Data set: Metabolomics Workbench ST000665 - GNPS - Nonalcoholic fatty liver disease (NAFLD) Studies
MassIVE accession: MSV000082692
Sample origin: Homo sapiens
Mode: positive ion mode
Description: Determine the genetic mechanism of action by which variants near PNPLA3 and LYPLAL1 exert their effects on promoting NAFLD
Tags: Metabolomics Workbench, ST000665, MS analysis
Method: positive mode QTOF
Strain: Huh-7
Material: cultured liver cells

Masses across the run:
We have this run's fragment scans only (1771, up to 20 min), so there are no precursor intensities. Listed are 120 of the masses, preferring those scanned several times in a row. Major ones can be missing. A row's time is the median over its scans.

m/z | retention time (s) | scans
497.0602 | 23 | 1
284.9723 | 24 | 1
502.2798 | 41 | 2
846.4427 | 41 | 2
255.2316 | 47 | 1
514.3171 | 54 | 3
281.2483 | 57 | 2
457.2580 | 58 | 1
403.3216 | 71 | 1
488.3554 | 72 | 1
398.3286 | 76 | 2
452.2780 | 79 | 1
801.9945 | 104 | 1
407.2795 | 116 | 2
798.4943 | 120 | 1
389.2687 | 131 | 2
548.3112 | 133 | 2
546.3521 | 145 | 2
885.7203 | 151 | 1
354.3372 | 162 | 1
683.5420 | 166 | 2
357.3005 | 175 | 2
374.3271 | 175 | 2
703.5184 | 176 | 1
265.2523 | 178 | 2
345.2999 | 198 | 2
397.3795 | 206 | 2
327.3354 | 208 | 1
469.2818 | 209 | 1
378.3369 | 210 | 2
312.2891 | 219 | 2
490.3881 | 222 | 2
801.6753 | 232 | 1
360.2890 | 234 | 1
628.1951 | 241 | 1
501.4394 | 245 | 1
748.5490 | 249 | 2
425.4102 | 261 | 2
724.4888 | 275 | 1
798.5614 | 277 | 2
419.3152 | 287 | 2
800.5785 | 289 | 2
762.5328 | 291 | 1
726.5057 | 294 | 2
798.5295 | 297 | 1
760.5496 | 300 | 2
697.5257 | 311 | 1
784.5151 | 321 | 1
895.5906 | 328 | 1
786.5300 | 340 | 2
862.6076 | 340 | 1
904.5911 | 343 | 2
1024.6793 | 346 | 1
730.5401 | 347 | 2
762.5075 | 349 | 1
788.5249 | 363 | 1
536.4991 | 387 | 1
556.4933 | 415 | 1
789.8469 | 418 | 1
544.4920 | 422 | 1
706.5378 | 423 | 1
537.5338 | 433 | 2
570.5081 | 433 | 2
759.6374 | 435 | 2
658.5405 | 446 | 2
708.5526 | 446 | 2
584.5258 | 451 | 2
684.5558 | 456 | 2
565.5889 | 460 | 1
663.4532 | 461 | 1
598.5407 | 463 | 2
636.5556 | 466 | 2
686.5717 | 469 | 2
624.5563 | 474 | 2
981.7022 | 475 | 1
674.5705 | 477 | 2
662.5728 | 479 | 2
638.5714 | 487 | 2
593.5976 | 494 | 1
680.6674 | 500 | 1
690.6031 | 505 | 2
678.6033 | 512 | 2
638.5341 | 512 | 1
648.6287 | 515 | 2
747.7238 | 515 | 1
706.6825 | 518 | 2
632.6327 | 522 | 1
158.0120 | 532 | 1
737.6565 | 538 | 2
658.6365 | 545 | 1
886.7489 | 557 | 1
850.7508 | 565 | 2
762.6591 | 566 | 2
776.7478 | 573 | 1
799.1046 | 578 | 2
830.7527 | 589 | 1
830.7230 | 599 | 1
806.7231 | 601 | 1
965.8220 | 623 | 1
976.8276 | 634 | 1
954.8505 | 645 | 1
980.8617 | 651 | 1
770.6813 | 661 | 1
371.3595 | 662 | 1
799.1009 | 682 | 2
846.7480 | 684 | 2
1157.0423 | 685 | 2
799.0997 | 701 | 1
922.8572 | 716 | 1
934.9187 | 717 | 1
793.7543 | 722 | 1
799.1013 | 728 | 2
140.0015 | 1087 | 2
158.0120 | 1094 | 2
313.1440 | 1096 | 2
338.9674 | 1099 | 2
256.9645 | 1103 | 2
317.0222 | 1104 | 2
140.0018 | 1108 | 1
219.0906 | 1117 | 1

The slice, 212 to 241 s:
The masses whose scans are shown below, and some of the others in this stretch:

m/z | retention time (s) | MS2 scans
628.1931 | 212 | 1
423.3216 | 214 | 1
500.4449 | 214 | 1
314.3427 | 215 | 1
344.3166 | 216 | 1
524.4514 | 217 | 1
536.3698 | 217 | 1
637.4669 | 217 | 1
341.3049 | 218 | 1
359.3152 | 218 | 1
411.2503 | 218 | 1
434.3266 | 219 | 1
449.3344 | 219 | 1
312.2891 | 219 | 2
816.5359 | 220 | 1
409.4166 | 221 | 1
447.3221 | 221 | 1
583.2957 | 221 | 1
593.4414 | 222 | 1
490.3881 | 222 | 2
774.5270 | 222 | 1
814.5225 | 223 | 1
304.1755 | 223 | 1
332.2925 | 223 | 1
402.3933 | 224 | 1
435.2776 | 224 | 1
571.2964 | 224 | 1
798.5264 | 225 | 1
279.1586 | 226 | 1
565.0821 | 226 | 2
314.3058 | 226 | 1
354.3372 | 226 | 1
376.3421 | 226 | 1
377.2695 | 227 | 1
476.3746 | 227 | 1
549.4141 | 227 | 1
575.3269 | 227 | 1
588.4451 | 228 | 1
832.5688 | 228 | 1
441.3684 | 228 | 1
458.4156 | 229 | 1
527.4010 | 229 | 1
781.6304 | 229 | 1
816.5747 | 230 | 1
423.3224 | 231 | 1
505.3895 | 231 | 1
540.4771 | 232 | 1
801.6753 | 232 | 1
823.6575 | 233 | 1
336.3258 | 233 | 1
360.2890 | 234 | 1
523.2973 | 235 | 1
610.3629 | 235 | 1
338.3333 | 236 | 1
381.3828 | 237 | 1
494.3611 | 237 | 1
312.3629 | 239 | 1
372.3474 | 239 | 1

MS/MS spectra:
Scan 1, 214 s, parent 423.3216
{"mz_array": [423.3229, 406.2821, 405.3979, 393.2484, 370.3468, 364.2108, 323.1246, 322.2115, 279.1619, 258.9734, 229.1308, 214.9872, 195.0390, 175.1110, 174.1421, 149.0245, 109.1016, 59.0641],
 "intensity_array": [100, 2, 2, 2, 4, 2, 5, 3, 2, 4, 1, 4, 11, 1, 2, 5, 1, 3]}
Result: Ion formula probably C27H44NaO2+. This ion alone may not settle the call.

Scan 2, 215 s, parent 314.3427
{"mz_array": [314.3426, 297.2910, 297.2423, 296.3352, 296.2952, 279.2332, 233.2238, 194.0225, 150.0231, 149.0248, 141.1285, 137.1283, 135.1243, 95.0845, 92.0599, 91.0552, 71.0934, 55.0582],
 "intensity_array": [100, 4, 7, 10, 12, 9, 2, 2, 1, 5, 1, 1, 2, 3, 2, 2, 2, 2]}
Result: Low-mass fragments fit 91.0552 C7H7+. Often a marker: 91.0552 (benzyl or tropylium); isomers are possible. Formula: undetermined. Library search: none.

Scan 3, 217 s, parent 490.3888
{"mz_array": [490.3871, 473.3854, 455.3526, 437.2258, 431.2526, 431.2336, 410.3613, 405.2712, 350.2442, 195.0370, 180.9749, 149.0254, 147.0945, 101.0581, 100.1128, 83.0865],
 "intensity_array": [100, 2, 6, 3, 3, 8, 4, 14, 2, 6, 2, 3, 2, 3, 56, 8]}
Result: Ion formula probably C30H52NO4+. Estimated probability 0.56.
Peaks: 490.3871: C30H52NO4+ precursor | 455.3526: C30H47O3+ loss of H2O + NH3 | 410.3613: C25H48NO3+ loss of C5H4O | 100.1128: C6H14N+ | 83.0865: C6H11+
Structure candidates for C30H48O4 [M+NH4]+, most likely first: Hederagenin, CC1(C)CCC2(C(=O)O)CCC3(C)C(=CCC4C5(C)CCC(O)C(C)(CO)C5CCC43C)C2C1, p=18% | not listed, p=82%

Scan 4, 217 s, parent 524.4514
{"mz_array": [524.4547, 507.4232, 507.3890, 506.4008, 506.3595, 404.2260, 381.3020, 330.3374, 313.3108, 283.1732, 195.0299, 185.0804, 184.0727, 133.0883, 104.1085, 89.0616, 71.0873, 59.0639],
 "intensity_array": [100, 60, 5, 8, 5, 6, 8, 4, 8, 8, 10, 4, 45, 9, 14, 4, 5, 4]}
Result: Precursor loses NH3 to 507.4232. Formula: undetermined. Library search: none.

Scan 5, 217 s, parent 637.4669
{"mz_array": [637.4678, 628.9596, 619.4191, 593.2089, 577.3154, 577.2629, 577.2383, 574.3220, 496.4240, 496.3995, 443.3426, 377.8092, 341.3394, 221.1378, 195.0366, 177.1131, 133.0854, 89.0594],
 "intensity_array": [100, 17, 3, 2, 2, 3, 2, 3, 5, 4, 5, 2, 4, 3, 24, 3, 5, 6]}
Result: Low-mass fragments fit 89.0594 C4H9O2+. Often a marker: 89.0594 (polyethylene glycol unit); isomers are possible. Formula: undetermined. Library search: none.

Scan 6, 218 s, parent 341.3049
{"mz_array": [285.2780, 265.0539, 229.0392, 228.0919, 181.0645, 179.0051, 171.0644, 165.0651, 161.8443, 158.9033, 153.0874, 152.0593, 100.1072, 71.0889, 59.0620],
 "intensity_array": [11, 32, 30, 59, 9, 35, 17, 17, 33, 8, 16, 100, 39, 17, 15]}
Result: Ion formula probably C21H41O3+. A better scan would help confirm this.

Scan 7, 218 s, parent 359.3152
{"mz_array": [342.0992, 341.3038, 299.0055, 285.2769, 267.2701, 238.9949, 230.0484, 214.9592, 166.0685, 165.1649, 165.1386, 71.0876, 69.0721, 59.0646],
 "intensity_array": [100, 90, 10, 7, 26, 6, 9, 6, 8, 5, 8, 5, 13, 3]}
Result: Ion formula C21H43O4+; adduct and structure open. A better scan would help confirm this.

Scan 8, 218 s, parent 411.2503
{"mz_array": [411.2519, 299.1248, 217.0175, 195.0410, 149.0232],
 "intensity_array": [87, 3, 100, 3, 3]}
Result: Formula: undetermined. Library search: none.

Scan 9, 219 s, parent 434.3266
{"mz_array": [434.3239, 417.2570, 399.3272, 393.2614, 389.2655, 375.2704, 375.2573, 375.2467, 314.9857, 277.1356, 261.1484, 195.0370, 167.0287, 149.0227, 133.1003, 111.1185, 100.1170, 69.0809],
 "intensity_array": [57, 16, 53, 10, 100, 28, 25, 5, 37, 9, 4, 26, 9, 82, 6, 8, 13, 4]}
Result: Ion formula probably C26H44NO4+.

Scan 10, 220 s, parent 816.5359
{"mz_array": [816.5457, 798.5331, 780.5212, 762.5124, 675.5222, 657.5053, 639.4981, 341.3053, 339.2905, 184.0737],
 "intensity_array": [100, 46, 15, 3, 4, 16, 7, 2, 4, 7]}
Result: Ion formula probably C43H79NO11P+. Estimated probability 0.60.
Peaks: 816.5457: C43H79NO11P+ precursor | 798.5331: C43H77NO10P+ loss of H2O | 780.5212: C43H75NO9P+ loss of 2 H2O | 675.5222: C41H71O7+ | 341.3053: C21H41O3+ | 339.2905: C21H39O3+ | 184.0737: C5H15NO4P+

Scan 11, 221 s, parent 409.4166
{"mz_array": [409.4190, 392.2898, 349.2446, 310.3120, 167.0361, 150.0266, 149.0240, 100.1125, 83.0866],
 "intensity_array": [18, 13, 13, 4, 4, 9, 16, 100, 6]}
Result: Low-mass fragments fit 100.1125 C6H14N+, 83.0866 C6H11+. Tentative formulas, best first: C26H53N2O+, score 0.15. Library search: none.

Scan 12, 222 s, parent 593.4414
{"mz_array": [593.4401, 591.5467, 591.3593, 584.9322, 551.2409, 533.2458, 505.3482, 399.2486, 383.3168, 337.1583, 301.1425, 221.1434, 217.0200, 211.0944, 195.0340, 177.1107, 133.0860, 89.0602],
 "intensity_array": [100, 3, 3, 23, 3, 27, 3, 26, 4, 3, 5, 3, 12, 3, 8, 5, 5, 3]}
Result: Low-mass fragments fit 89.0602 C4H9O2+. Formula: undetermined. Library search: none.

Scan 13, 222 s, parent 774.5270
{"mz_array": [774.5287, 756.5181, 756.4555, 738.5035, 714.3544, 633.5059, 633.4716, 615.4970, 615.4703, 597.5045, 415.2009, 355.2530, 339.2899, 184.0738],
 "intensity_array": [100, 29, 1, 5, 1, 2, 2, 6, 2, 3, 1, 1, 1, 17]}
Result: Precursor loses H2O to 756.5181, 2 H2O to 738.5035. Formula: undetermined. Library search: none.

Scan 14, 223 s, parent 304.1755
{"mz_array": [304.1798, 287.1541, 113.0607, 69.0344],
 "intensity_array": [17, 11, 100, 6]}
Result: Tentatively C=C(C)C(=O)OCCOCCOCCOC(=O)C(=C)C or a related isomer (C14H22O6, [M+NH4]+). Estimated probability 0.52.
Peaks: 113.0607: C6H9O2+ | 69.0344: C4H5O+
Structure candidates for C14H22O6 [M+NH4]+, most likely first: C=C(C)C(=O)OCCOCCOCCOC(=O)C(=C)C, p=47% | not listed, p=53%

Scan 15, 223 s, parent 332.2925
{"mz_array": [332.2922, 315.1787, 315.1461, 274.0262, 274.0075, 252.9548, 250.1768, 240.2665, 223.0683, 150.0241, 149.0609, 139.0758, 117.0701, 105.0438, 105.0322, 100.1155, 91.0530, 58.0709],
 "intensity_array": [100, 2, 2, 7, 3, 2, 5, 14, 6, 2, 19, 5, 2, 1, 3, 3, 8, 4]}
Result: Ion formula C20H39NNaO+; adduct and structure open. This ion alone may not settle the call.

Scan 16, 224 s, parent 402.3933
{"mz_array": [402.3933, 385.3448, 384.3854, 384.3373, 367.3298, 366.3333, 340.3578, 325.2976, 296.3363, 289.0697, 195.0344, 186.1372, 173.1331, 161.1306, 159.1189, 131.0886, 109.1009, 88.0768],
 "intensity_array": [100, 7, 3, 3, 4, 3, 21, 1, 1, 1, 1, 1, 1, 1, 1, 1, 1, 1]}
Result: Ion C24H52NO3+, likely [M+H]+ of C24H51NO3; structure open. A better scan would help confirm this. Estimated probability 0.75.
Peaks: 402.3933: C24H52NO3+ precursor | 384.3854: C24H50NO2+ loss of H2O | 340.3578: C22H46NO+ loss of C2H6O2 | 109.1009: C8H13+ | 88.0768: C4H10NO+
Structure candidates for C24H51NO3 [M+H]+, most likely first: 2-[2-(2-hydroxyethoxy)ethyl-octadecylamino]ethanol, CCCCCCCCCCCCCCCCCCN(CCO)CCOCCO, p=39% | not listed, p=61%

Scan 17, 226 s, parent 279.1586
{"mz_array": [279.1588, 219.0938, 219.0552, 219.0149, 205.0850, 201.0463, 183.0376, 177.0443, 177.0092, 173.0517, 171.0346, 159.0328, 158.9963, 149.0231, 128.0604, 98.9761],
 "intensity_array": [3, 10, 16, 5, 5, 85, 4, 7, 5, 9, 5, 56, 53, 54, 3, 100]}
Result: Likely calcium adduct ion: CaC10H27N2O4+. Estimated probability 0.73.

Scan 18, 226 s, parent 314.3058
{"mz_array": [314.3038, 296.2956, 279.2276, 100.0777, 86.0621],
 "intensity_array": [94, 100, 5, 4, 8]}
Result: Ion C19H40NO2+, likely [M+H]+ of C19H39NO2; structure open. A better scan would help confirm this. Estimated probability 0.81.
Peaks: 314.3038: C19H40NO2+ precursor | 296.2956: C19H38NO+ loss of H2O

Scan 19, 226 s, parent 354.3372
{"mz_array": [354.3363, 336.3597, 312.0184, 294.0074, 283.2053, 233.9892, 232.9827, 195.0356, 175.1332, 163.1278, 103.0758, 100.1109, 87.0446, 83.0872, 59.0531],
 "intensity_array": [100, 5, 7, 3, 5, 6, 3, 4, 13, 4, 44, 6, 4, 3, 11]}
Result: Low-mass fragments fit 103.0758 C5H11O2+, 87.0446 C4H7O2+. Formula: undetermined. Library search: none.

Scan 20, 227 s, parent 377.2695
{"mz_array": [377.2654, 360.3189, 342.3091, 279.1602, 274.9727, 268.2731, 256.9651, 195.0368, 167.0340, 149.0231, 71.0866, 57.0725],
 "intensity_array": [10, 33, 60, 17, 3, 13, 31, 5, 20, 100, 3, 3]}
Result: Ion C23H37O4+, likely [M+H]+ of C23H36O4; structure open. Much of the strong signal is not assigned to this ion.

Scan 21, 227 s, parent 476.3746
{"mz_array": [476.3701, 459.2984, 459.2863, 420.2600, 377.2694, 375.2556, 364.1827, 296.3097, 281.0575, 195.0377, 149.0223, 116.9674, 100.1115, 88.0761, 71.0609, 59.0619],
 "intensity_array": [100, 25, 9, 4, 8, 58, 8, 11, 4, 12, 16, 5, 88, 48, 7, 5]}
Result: Tentative formulas, best first: C29H50NO4+, score 0.58. The first would be C29H49NO4 as [M+H]+. Assuming C29H50NO4+: assigned ions: 377.2694 C23H37O4+, 375.2556 C23H35O4+, 100.1115 C6H14N+, 88.0761 C4H10NO+. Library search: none.

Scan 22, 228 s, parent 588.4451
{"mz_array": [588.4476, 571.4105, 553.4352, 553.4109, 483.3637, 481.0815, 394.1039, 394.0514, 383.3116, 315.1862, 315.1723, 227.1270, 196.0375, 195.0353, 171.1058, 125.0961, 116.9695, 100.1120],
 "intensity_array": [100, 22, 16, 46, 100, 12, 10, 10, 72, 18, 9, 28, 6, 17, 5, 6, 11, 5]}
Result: Precursor loses H2O + NH3 to 553.4109. Low-mass fragments fit 100.1120 C6H14N+. Formula: undetermined. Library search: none.

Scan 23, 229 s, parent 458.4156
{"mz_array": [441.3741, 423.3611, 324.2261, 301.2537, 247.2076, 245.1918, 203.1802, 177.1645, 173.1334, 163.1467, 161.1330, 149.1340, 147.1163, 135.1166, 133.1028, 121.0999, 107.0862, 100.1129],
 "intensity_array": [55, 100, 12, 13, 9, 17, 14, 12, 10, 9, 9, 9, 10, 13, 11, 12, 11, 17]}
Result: Low-mass fragments fit 173.1334 C13H17+, 161.1330 C12H17+, 147.1163 C11H15+, 135.1166 C10H15+, 107.0862 C8H11+, 100.1129 C6H14N+. Formula: undetermined. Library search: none.

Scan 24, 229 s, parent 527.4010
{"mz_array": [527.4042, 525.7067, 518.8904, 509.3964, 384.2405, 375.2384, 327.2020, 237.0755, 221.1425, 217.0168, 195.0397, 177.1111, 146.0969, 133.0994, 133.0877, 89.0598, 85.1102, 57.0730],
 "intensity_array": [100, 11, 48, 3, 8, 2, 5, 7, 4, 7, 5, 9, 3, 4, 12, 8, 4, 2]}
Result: Low-mass fragments fit 146.0969 C10H12N+, 89.0598 C4H9O2+. Often a marker: 89.0598 (polyethylene glycol unit); isomers are possible. Formula: undetermined. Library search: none.

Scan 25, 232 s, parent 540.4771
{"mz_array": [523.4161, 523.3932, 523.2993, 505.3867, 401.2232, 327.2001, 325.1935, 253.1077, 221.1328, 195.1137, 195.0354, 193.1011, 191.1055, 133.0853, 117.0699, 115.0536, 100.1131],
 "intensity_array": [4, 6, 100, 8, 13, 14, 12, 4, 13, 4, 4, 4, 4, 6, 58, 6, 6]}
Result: Low-mass fragments fit 117.0699 C9H9+, 100.1131 C6H14N+. Formula: undetermined. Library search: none.

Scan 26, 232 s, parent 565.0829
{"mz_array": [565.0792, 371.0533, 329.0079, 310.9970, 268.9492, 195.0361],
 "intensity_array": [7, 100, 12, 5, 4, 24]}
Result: Tentative formulas, best first: C16H27N2O16P2+, score 0.12; C27H22N2O8PS+, score 0.11. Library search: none.

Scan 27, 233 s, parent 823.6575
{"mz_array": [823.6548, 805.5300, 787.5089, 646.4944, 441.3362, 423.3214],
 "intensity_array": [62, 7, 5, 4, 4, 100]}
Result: Ion formula probably C54H88NaO4+. Estimated probability 0.81.
Peaks: 823.6548: C54H88NaO4+ precursor | 423.3214: C27H44NaO2+

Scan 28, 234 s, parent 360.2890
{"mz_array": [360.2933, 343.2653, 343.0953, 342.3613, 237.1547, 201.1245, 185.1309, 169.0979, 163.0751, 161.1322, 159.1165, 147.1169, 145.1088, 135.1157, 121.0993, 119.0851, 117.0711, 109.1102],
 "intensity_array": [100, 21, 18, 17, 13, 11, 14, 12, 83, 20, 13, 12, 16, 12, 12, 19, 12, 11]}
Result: Ion formula probably C23H38NO2+. Estimated probability 0.79.
Peaks: 360.2933: C23H38NO2+ precursor | 343.2653: C23H35O2+ loss of NH3 | 163.0751: C10H11O2+ | 161.1322: C12H17+ | 159.1165: C12H15+ | 147.1169: C11H15+ | 119.0851: C9H11+ | 117.0711: C9H9+

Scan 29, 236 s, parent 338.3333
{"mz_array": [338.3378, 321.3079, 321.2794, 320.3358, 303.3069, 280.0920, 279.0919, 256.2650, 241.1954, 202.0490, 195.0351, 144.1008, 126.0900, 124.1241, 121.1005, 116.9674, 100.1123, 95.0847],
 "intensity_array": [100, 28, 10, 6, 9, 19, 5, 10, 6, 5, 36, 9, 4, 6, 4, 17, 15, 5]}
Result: Ion formula probably C22H42NO+. What was isolated is the M+2 isotope of that ion.

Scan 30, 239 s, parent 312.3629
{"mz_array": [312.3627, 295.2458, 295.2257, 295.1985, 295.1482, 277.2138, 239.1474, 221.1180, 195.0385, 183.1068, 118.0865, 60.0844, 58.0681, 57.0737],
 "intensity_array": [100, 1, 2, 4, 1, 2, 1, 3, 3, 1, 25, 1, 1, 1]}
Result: Ion formula probably C21H46N+.

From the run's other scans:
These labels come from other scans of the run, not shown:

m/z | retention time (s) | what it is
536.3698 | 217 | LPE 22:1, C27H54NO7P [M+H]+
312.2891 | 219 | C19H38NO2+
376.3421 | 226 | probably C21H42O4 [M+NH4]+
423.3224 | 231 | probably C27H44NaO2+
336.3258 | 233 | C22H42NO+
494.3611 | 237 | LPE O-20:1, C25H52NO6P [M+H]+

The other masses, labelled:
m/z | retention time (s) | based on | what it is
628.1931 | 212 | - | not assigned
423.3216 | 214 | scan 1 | tentatively C27H44NaO2+
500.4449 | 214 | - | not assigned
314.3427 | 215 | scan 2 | not assigned
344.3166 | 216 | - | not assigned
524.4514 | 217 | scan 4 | not assigned
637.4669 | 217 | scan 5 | not assigned
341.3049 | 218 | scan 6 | tentatively C21H41O3+
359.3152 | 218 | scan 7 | probably C21H43O4+
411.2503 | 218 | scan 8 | not assigned
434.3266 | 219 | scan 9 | tentatively C26H44NO4+
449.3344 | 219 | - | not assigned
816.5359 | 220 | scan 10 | tentatively C43H79NO11P+
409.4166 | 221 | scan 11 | not assigned
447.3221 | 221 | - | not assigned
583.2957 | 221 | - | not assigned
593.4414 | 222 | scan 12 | not assigned
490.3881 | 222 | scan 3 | tentatively C30H52NO4+
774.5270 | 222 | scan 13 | not assigned
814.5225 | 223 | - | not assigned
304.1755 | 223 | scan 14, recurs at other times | tentatively C=C(C)C(=O)OCCOCCOCCOC(=O)C(=C)C or an isomer, C14H22O6 [M+NH4]+, usually a lab contaminant (perhaps background, or a peak's tail)
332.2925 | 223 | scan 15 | probably C20H39NNaO+
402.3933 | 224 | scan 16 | probably C24H51NO3 [M+H]+
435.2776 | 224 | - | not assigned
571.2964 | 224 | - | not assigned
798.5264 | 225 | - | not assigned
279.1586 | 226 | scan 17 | probably a calcium adduct ion
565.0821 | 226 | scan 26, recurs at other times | not assigned (perhaps background, or a peak's tail)
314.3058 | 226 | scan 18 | probably C19H39NO2 [M+H]+
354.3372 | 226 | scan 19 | not assigned
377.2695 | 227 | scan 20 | probably C23H36O4 [M+H]+ (the spectrum may be mixed)
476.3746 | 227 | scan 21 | not assigned
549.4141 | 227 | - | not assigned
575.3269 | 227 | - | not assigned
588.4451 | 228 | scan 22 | not assigned
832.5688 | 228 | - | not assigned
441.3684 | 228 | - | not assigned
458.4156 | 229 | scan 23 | not assigned
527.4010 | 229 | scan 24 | not assigned
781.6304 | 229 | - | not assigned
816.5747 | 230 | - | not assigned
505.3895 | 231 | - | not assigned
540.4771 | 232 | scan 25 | not assigned
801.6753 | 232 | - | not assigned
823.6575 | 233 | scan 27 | tentatively C54H88NaO4+
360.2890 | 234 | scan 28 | tentatively C23H38NO2+
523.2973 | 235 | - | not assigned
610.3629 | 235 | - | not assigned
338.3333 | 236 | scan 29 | perhaps an isotope peak of C22H42NO+
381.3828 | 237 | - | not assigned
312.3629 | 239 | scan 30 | tentatively C21H46N+
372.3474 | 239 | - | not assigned